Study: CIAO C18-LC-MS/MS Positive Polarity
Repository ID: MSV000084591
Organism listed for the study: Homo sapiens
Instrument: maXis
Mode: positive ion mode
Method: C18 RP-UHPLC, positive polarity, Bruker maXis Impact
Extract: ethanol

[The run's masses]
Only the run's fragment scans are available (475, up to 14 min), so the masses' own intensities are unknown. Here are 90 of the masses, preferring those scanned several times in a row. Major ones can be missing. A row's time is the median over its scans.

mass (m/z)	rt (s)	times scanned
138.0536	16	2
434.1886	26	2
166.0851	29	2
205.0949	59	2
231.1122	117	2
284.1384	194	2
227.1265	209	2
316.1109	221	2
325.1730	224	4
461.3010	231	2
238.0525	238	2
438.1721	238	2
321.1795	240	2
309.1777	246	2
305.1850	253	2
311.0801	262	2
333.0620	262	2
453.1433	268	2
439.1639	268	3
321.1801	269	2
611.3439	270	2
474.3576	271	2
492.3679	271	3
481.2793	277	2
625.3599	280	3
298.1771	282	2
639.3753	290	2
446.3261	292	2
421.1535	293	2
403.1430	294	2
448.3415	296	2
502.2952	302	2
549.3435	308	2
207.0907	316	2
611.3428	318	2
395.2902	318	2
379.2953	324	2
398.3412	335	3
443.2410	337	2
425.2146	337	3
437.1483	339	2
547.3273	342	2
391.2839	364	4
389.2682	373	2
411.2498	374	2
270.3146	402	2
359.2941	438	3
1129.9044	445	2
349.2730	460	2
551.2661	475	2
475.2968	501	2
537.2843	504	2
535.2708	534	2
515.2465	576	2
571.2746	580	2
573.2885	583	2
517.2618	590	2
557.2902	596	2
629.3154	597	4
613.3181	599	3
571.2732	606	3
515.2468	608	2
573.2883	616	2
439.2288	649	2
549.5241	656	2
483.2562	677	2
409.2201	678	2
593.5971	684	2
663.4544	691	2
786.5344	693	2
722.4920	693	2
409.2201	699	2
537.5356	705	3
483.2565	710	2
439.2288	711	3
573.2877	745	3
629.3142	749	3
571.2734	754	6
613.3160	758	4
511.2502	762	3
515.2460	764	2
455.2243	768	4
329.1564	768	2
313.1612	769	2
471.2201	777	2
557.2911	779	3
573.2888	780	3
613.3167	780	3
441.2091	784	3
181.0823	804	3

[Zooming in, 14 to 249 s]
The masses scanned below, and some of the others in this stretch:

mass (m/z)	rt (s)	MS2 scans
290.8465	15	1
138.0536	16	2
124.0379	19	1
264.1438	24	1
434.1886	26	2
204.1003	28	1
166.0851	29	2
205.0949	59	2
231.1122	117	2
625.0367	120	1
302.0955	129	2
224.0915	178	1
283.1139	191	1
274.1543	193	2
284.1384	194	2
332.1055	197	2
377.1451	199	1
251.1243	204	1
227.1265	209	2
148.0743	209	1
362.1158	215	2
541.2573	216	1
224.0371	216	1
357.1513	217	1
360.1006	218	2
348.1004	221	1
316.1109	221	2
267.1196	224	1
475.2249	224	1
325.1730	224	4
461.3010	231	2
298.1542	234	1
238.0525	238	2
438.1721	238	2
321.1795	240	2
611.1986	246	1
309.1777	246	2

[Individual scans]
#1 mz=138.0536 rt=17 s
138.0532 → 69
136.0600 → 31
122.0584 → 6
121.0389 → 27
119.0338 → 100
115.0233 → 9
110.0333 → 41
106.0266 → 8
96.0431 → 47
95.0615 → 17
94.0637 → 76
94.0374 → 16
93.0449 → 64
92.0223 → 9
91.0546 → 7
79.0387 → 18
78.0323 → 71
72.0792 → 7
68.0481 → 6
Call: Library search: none. No confident formula. Precursor loses C2H2O to 96.0431, CO2 to 94.0637, C2H4O2 to 78.0323. Fragments with one fitting formula: 79.0387 C2H7O3+.

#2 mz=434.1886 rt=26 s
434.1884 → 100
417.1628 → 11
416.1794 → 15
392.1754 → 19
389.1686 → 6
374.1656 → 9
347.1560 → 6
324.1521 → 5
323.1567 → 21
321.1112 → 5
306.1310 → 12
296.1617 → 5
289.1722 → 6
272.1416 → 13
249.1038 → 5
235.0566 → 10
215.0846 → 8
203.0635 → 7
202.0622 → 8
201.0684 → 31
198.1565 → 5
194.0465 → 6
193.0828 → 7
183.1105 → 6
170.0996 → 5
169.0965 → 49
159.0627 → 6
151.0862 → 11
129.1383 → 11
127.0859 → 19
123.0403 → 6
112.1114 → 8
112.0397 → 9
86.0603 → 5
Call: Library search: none. No confident formula. Precursor loses C2H2O to 392.1754, C2H4O2 to 374.1656. Fragments with one fitting formula: 127.0859 C6H11N2O+, 112.1114 C7H14N+.

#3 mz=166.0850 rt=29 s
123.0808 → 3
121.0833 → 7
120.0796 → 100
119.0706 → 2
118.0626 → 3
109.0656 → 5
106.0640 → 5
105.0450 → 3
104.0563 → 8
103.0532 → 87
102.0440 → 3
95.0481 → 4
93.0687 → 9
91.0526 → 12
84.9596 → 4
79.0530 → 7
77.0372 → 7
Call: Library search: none. No confident formula. Precursor loses CH2O2 to 120.0796, C2H5NO2 to 91.0526. Fragments with one fitting formula: 120.0796 C8H10N+, 103.0532 C8H7+, 93.0687 C7H9+. Often a marker: 120.0796 (phenylalanine immonium); isomers are possible.

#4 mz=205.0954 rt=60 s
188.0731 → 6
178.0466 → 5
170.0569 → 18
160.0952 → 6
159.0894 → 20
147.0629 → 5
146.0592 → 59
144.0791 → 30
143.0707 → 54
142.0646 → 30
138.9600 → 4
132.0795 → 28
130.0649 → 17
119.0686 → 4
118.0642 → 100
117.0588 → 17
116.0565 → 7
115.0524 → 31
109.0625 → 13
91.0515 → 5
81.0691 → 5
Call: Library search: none. No confident formula. Precursor loses H2O + NH3 to 170.0569, CH2O2 to 159.0894. Fragments with one fitting formula: 144.0791 C10H10N+, 132.0795 C9H10N+, 118.0642 C8H8N+.

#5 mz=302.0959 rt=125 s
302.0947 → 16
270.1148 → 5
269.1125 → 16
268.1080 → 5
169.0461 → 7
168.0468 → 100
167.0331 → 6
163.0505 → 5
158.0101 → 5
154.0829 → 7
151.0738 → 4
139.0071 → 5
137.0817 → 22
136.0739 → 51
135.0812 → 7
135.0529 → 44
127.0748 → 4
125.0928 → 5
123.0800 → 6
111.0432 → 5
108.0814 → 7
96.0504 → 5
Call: [M+H]+ of C15H15N3O2S; best candidate, uncertain: Cc1c[nH]c(CSc2nc3ccc(O)cc3[nH]2)c(C)c1=O. Estimated probability 0.56. Class: Benzimidazoles.
Chance of each structure for C15H15N3O2S [M+H]+: Cc1c[nH]c(CSc2nc3ccc(O)cc3[nH]2)c(C)c1=O (0.56); COc1ccnc(CSc2nc3c(O)cccc3[nH]2)c1C (in silico) (0.04); other (0.40)
Peak formulas, by exact mass: 111.0432 C6H7O2+; 127.0748 C7H11O2+; 136.0739 C8H10NO+; 137.0817 C8H11NO+•; 151.0738 C9H11O2+; 168.0468 C8H10NOS+; 302.0947 precursor

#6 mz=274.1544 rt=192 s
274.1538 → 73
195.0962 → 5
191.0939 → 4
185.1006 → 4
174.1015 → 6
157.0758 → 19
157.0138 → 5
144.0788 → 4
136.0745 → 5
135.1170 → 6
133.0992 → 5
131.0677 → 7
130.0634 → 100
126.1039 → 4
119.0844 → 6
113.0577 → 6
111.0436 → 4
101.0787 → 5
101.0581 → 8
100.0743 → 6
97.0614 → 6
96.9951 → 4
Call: Tentative composition C15H20N3O2+. Estimated probability 0.56.
Peak formulas, by exact mass: 100.0743 C5H10NO+; 101.0581 C5H9O2+; 111.0436 C6H7O2+; 119.0844 C9H11+; 130.0634 C9H8N+; 133.0992 C10H13+; 136.0745 C8H10NO+; 144.0788 C10H10N+; 174.1015 C10H12N3+; 274.1538 precursor

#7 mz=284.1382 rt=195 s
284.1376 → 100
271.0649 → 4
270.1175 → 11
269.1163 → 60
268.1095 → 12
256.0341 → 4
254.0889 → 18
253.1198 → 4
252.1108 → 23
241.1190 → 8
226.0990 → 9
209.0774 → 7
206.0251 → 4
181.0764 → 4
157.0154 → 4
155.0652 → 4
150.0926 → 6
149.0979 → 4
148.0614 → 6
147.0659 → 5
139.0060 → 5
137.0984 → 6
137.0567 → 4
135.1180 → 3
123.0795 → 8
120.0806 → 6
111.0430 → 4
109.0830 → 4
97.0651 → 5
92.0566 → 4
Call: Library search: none. No confident formula. Precursor loses CH4O to 252.1108. Fragments with one fitting formula: 111.0430 C6H7O2+.

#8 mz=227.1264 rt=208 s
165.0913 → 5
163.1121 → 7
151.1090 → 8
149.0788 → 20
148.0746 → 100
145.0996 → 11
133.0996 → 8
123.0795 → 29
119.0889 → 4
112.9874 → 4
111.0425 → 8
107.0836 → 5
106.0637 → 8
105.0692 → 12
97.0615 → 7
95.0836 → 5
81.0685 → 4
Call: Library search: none. No confident formula. Fragments with one fitting formula: 133.0996 C10H13+, 106.0637 C7H8N+, 105.0692 C8H9+.

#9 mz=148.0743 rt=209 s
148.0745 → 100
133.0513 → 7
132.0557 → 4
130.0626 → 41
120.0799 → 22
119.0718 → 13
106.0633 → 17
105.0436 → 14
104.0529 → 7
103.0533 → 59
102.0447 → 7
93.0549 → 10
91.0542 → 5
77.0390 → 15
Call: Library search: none. No confident formula. Precursor loses H2O to 130.0626, C2H2O to 106.0633, CH3NO to 103.0533. Fragments with one fitting formula: 120.0799 C8H10N+, 105.0436 C6H5N2+, 103.0533 C8H7+. Often a marker: 120.0799 (phenylalanine immonium); isomers are possible.

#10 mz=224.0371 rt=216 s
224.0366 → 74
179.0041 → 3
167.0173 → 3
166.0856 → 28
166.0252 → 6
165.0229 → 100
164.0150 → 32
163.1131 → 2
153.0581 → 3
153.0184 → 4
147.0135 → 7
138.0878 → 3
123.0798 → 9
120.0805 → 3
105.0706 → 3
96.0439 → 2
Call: Tentative composition C10H10NO3S+. This spectrum alone may not be enough to confirm it. Estimated probability 0.84.
Peak formulas, by exact mass: 164.0150 C8H6NOS+ (loss of C2H4O2); 165.0229 C8H7NOS+•; 224.0366 precursor

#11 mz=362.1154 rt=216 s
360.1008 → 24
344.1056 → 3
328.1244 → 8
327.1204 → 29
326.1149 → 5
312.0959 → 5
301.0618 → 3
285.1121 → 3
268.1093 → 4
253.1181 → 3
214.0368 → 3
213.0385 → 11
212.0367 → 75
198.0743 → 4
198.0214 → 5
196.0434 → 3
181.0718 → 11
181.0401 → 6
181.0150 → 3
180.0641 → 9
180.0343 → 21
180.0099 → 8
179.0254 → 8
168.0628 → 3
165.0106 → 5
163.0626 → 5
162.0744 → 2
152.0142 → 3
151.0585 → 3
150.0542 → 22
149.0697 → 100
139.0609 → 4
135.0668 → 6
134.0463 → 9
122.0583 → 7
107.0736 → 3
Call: C17H20N3O4S+; most likely C17H19N3O4S as [M+H]+. No structure assigned. Estimated probability 0.77.
Chance of each structure for C17H19N3O4S [M+H]+: 5-hydroxyomeprazole, COc1ccc2nc([S+]([O-])Cc3ncc(CO)c(OC)c3C)[nH]c2c1 (0.14); other (0.86)
Peak formulas, by exact mass: 122.0583 C7H8NO+; 149.0697 C8H9N2O+; 150.0542 C8H8NO2+; 165.0106 C7H5N2OS+; 179.0254 C8H7N2OS+; 180.0099 C8H6NO2S+; 180.0343 C8H8N2OS+•; 180.0641 C9H10NO3+; 212.0367 C9H10NO3S+; 312.0959 C16H14N3O4+

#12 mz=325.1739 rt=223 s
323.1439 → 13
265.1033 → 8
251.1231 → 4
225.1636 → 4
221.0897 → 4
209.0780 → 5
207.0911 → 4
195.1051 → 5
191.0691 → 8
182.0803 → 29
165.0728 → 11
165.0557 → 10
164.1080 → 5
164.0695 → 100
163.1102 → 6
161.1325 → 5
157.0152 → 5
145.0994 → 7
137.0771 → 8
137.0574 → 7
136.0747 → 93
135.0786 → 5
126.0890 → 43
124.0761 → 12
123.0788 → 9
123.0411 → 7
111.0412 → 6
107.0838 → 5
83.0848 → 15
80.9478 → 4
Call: Tentative composition C16H25N2O5+. This spectrum alone may not be enough to confirm it. Estimated probability 0.53.
Peak formulas, by exact mass: 83.0848 C6H11+; 107.0838 C8H11+; 135.0786 C9H11O+; 136.0747 C8H10NO+; 145.0994 C11H13+; 163.1102 C11H15O+; 164.0695 C9H10NO2+; 165.0557 C12H7N+•; 182.0803 C9H12NO3+; 191.0691 C11H11O3+; 221.0897 C11H13N2O3+

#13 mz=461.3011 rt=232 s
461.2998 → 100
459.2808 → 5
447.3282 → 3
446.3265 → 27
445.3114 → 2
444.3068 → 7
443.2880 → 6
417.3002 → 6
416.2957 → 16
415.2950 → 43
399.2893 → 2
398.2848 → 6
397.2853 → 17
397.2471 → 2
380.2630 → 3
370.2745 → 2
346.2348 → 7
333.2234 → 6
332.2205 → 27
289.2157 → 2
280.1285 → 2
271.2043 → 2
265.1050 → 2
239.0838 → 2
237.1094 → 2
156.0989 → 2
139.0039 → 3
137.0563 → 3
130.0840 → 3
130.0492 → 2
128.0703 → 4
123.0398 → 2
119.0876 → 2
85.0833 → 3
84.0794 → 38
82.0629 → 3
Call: Tentative composition C26H41N2O5+. This scan alone may not settle the call.

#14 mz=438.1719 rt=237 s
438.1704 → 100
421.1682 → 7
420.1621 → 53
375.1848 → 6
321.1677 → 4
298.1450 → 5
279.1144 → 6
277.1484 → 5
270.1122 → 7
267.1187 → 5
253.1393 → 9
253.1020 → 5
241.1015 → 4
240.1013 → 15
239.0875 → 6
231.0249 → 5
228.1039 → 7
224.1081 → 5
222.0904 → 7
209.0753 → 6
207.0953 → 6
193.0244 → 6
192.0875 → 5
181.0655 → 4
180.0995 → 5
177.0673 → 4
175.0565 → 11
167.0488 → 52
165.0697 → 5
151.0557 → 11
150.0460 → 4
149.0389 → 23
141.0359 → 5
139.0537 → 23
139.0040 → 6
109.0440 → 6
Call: Tentative composition C22H26F2NO6+. Estimated probability 0.80.
Chance of each structure for C22H25F2NO6 [M+H]+: OC1CC(C(O)CNCC(O)C2CC(O)c3cc(F)ccc3O2)Oc2ccc(F)cc21 (0.19); Oc1cc2c(cc1F)OC(C(O)CNCC(O)C1CC(O)c3cc(F)ccc3O1)CC2 (0.12); Oc1ccc2c(c1F)CCC(C(O)CNCC(O)C1CC(O)c3cc(F)ccc3O1)O2 (0.09); other (0.60)
Peak formulas, by exact mass: 109.0440 C7H6F+; 151.0557 C6H9F2O2+; 165.0697 C10H10FO+; 167.0488 C9H8FO2+; 180.0995 C10H14NO2+; 207.0953 C13H13F2+; 224.1081 C9H16F2NO3+; 241.1015 C13H15F2O2+; 253.1020 C14H15F2O2+; 321.1677 C18H25O5+; 438.1704 precursor

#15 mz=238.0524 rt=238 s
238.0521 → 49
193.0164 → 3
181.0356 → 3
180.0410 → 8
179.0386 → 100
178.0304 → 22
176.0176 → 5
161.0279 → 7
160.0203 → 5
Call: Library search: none. Formula candidates: C11H12NO3S+ 0.66. If right, neutral C11H11NO3S, [M+H]+. If C11H12NO3S+: assigned ions: 178.0304 C9H8NOS+, 160.0203 C9H6NS+. Precursor loses C2H4O2 to 178.0304.

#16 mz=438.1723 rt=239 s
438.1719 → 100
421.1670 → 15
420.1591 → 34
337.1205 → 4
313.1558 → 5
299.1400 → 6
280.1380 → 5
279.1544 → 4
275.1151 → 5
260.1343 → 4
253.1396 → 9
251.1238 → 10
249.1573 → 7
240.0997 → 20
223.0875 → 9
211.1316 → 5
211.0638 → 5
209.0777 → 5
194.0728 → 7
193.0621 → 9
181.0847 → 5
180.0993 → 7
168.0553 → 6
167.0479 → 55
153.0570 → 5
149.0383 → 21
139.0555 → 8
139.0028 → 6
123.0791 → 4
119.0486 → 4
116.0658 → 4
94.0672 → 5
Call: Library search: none. No confident formula. Precursor loses H2O to 420.1591.

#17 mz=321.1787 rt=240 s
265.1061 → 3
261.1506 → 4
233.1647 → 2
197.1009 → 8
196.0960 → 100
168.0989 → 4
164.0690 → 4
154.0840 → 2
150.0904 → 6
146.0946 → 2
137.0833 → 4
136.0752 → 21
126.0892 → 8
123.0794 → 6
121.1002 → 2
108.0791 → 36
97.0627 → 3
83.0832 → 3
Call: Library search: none. No confident formula. Fragments with one fitting formula: 150.0904 C9H12NO+.

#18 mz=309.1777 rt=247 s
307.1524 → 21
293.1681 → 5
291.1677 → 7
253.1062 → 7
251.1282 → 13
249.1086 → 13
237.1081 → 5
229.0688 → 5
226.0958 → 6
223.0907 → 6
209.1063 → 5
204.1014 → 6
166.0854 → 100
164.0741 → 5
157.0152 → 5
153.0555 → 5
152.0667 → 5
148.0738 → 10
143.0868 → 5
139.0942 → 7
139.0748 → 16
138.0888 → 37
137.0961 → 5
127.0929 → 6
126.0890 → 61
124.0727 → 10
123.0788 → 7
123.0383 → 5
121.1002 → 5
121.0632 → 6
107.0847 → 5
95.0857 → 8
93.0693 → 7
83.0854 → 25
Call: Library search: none. No confident formula. Fragments with one fitting formula: 139.0748 C8H11O2+, 121.1002 C9H13+, 93.0693 C7H9+, 83.0854 C6H11+.

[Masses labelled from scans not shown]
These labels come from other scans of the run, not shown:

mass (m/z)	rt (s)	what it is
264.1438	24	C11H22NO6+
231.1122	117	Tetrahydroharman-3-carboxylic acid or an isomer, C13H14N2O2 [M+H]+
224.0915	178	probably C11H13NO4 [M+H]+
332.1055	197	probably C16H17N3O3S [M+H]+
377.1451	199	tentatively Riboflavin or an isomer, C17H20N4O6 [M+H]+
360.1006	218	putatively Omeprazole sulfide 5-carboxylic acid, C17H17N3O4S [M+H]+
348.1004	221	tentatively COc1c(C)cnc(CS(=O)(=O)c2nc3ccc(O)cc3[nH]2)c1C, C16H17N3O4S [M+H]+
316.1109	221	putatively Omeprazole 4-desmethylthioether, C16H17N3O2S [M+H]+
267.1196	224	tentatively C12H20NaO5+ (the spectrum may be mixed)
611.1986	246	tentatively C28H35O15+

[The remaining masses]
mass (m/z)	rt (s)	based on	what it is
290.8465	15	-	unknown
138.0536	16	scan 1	unknown
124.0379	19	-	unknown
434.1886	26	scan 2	unknown
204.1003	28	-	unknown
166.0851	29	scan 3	unknown
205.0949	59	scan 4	unknown
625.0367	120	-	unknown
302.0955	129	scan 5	tentatively Cc1c[nH]c(CSc2nc3ccc(O)cc3[nH]2)c(C)c1=O, C15H15N3O2S [M+H]+
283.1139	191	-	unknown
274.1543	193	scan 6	tentatively C15H20N3O2+
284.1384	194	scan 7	unknown
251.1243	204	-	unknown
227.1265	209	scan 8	unknown
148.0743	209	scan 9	unknown
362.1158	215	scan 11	probably C17H19N3O4S [M+H]+
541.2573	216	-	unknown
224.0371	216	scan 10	tentatively C10H10NO3S+
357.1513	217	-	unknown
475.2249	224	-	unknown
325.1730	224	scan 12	tentatively C16H25N2O5+
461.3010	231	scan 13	tentatively C26H41N2O5+
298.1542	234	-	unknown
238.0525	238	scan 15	unknown
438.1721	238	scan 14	tentatively C22H26F2NO6+
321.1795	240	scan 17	unknown
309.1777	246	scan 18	unknown